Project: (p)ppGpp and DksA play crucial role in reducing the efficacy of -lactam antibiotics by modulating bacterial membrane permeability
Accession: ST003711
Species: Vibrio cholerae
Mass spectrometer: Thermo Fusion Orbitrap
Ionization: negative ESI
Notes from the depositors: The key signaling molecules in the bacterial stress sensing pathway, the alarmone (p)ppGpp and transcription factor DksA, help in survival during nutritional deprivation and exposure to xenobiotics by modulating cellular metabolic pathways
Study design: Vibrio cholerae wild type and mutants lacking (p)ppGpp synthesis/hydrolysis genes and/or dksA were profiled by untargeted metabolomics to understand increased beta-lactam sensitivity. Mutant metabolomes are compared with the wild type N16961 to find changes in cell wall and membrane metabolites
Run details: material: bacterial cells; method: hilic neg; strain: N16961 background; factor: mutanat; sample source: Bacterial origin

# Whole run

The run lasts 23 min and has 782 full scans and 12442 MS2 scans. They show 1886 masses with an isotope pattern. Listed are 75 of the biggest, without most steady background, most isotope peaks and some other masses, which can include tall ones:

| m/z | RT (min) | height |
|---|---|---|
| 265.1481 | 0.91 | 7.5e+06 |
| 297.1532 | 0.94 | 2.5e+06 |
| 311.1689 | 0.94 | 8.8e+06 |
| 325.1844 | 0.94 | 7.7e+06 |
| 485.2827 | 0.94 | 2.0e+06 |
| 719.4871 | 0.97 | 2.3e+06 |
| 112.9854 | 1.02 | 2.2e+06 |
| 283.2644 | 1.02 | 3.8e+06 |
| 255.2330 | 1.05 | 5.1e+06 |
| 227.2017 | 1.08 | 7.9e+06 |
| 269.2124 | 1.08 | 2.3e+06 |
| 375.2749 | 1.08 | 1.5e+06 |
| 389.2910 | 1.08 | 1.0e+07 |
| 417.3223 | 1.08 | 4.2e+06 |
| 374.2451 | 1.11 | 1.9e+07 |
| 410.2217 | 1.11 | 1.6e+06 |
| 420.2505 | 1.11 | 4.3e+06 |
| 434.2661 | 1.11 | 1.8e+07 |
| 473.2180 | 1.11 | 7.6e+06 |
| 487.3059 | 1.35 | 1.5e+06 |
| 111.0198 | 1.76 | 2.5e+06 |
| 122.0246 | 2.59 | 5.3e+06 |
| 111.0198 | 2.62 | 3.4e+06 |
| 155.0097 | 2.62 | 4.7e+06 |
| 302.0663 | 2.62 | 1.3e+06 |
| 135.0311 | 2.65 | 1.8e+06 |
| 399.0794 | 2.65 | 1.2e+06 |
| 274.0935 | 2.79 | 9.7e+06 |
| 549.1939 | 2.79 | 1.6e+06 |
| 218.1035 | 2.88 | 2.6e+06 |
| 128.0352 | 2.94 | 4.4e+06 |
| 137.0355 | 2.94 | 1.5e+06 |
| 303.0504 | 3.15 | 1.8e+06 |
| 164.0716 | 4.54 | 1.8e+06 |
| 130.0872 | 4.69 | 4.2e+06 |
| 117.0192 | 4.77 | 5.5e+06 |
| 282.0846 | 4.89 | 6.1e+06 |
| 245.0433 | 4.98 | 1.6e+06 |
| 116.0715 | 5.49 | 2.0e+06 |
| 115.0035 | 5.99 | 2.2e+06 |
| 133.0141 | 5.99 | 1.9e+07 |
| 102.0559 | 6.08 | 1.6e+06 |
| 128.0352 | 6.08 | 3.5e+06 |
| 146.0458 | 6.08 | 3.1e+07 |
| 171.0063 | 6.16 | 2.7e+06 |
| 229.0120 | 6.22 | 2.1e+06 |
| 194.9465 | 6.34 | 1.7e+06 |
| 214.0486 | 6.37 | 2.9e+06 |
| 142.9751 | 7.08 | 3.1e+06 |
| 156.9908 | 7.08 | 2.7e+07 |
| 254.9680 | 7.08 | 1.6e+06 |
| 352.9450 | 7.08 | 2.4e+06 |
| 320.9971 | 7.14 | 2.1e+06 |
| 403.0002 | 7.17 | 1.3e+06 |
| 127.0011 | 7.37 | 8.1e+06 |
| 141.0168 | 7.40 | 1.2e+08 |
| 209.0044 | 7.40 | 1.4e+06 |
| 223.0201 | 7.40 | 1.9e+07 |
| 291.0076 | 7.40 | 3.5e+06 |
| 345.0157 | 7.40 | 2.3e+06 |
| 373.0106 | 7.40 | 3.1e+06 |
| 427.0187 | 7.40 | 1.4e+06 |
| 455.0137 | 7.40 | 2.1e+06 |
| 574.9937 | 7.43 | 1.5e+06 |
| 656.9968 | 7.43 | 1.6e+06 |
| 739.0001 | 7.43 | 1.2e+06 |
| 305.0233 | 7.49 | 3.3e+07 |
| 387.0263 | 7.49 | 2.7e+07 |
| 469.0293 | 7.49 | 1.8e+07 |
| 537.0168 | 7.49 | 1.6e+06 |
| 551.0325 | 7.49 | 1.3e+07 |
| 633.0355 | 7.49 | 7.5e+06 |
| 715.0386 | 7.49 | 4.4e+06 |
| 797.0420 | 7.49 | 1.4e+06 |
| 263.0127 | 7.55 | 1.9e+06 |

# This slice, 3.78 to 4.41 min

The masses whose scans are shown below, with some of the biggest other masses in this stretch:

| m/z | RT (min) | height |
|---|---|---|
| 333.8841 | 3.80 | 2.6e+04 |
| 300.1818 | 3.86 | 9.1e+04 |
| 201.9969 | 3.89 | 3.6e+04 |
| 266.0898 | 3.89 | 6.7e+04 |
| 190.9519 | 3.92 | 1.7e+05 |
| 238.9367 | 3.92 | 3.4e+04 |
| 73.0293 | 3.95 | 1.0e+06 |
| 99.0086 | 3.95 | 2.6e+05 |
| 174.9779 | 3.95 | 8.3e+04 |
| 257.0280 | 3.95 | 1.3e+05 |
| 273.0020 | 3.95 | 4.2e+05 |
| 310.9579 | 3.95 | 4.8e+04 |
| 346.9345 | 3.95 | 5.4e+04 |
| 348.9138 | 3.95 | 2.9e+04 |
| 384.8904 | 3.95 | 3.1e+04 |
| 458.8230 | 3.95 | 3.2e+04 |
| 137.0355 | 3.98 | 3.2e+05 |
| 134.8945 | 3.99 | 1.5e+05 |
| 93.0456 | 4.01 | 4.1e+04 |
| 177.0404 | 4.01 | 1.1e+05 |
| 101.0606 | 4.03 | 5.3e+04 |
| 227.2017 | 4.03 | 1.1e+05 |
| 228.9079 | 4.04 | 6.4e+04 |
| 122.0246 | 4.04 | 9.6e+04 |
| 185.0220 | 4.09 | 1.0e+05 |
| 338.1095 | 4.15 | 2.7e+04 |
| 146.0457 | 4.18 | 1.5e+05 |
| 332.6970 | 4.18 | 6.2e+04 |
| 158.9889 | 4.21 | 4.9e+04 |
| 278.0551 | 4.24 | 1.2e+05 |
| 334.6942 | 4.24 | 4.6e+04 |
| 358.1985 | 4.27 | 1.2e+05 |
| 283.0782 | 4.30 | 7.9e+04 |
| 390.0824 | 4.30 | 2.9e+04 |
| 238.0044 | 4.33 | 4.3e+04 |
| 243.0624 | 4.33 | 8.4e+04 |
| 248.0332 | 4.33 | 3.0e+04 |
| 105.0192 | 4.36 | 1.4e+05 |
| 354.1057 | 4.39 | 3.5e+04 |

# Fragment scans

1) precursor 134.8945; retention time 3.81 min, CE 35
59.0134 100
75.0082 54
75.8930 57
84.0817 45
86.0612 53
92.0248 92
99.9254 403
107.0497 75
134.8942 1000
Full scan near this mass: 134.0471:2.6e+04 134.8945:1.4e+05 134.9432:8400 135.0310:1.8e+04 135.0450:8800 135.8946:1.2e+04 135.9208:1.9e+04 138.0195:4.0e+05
Unknown.

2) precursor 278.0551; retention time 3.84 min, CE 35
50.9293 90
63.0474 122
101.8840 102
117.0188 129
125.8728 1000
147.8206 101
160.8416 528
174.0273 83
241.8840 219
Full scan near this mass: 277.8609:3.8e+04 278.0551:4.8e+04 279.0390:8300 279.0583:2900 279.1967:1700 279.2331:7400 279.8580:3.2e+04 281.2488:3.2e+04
Reads as inorganic or metal-containing ion.

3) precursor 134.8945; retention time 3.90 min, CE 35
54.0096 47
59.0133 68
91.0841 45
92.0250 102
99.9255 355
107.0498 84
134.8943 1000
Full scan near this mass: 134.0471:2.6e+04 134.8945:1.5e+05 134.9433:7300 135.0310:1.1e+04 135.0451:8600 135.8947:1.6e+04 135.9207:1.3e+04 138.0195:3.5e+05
No confident match or formula.

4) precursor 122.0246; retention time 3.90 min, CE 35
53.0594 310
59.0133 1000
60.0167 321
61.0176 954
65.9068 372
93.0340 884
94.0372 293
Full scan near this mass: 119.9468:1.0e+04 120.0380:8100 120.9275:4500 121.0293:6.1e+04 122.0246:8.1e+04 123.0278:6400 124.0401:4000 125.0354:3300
Tentative composition C6H4NO2-. This scan alone may not settle the call. Much of the strong signal is not assigned to this ion.

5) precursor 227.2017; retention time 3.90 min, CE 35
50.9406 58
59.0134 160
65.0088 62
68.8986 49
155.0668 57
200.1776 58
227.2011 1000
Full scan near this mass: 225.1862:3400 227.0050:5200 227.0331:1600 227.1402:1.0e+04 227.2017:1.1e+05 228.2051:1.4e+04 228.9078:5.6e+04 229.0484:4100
Ion formula C14H27O2-; adduct and structure open.

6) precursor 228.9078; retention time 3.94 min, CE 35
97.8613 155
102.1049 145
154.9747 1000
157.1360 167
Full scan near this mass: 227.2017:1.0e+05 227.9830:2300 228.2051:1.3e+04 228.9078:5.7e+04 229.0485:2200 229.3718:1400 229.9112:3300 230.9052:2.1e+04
Reads as inorganic or metal-containing ion.

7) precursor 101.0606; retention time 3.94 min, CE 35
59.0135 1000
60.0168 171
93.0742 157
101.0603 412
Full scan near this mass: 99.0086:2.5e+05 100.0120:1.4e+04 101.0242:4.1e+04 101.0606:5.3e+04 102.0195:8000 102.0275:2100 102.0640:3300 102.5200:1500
C5H9O2-; most likely C5H10O2 as [M-H]-. No structure assigned.
Fragment ions:
- 59.0135 = C2H3O2- (C3H6 lost)
- 101.0603 = C5H9O2- precursor

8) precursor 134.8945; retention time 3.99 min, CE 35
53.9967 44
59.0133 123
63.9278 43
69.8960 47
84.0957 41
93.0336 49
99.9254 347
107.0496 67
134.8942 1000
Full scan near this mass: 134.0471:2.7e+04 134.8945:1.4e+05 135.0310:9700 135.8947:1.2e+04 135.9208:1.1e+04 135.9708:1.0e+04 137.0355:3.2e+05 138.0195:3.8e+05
No confident match or formula.

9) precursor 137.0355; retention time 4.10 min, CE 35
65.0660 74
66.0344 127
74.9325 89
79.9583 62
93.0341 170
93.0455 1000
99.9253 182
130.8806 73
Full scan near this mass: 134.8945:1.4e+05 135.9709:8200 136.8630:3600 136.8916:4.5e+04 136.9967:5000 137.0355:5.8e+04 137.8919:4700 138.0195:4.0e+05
Ion formula C6H5N2O2-; adduct and structure open.
Fragment ions:
- 66.0344 = C4H4N- (C2HNO2 lost)
- 93.0455 = C5H5N2- (CO2 lost)

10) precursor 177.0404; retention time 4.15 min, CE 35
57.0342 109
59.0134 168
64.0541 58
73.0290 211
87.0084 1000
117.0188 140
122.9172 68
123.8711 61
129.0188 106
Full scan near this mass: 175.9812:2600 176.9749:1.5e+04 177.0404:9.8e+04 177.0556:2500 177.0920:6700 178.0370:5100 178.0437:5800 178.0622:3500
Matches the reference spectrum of 2-keto-3-deoxy-d-gluconic acid. Formula C6H10O6, ion [M-H]-, structure O=C(O)C(=O)CC(O)C(O)CO.
Fragment ions:
- 57.0342 = C3H5O- (C3H4O5 lost)
- 59.0134 = C2H3O2- acetate or sugar cross-ring ion
- 73.0290 = C3H5O2- (C3H4O4 lost)
- 87.0084 = C3H3O3- (C3H6O3 lost)
- 129.0188 = C5H5O4- (CH4O2 lost)

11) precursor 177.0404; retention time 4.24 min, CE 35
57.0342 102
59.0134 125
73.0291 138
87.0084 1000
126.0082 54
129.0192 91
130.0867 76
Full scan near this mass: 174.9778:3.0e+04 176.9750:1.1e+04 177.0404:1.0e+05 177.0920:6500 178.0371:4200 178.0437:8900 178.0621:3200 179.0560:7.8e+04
[M-H]-, C6H10O6, O=C(O)C(=O)CC(O)C(O)CO, 2-keto-3-deoxy-d-gluconic acid [level 2].
Fragment ions:
- 57.0342 = C3H5O- (C3H4O5 lost)
- 59.0134 = C2H3O2- acetate or sugar cross-ring ion
- 73.0291 = C3H5O2- (C3H4O4 lost)
- 87.0084 = C3H3O3- (C3H6O3 lost)
- 129.0192 = C5H5O4- (CH4O2 lost)

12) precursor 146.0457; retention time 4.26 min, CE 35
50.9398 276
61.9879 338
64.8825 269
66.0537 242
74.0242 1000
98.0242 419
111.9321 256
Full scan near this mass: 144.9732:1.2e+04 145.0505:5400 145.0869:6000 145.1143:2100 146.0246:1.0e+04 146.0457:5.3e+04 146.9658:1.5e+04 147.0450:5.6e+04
Ion formula C5H8NO4-; adduct and structure open. Likely class: Carboxylic acids and derivatives.
Fragment ions:
- 74.0242 = C2H4NO2- (C3H4O2 lost)
- 98.0242 = C4H4NO2- (CH4O2 lost)

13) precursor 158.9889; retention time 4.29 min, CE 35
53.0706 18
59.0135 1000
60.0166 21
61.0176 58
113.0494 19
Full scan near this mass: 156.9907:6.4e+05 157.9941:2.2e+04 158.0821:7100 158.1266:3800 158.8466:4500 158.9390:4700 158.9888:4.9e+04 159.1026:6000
Ranked ion formulas (unconfirmed): C3H8ClO3S- 0.11.

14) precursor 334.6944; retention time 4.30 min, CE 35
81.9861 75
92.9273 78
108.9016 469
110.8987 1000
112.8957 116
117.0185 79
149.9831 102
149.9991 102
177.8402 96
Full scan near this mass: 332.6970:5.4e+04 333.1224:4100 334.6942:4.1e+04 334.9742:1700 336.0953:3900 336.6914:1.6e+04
Reads as inorganic or metal-containing ion.

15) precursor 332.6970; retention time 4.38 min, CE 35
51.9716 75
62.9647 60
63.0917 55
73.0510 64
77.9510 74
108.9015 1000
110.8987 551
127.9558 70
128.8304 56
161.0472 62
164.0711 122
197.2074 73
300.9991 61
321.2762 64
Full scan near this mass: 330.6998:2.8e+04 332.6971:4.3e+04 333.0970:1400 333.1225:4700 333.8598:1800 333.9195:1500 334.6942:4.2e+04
Reads as inorganic or metal-containing ion. This scan alone may not settle the call.

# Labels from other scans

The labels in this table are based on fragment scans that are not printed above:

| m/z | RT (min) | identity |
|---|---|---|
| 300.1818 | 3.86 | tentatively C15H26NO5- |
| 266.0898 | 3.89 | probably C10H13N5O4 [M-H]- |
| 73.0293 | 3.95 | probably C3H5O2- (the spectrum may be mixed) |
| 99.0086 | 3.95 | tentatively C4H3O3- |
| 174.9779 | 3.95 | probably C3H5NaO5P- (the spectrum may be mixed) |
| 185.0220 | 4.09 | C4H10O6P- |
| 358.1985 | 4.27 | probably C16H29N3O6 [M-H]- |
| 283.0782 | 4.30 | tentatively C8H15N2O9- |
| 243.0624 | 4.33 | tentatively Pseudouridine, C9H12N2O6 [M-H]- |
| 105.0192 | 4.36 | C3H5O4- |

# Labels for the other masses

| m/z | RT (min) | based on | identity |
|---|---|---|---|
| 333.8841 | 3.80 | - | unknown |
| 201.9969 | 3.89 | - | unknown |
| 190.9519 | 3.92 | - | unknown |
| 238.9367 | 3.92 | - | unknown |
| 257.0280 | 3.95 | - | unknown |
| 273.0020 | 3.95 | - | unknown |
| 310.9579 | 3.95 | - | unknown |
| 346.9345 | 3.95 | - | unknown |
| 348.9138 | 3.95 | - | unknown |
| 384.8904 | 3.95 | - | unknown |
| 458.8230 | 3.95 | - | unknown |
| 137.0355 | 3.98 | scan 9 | C6H5N2O2- |
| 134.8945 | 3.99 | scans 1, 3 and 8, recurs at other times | unknown (perhaps background, or a peak's tail) |
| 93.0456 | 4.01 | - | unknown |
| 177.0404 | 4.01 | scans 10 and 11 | putatively 2-keto-3-deoxy-d-gluconic acid, C6H10O6 [M-H]- |
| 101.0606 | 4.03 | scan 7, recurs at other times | probably C5H10O2 [M-H]- (perhaps background, or a peak's tail) |
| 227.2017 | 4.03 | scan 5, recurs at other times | probably C14H27O2- (perhaps background, or a peak's tail) |
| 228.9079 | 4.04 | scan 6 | probably an inorganic or metal-containing ion |
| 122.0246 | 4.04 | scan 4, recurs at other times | tentatively C6H4NO2- (the spectrum may be mixed) (perhaps background, or a peak's tail) |
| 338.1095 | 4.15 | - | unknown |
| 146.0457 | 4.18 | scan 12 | C5H8NO4- |
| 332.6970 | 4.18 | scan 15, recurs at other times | probably an inorganic or metal-containing ion (perhaps background, or a peak's tail) |
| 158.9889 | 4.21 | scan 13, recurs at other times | unknown (perhaps background, or a peak's tail) |
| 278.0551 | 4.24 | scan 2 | probably an inorganic or metal-containing ion |
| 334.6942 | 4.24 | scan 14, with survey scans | probably an isotope peak of 332.6970 |
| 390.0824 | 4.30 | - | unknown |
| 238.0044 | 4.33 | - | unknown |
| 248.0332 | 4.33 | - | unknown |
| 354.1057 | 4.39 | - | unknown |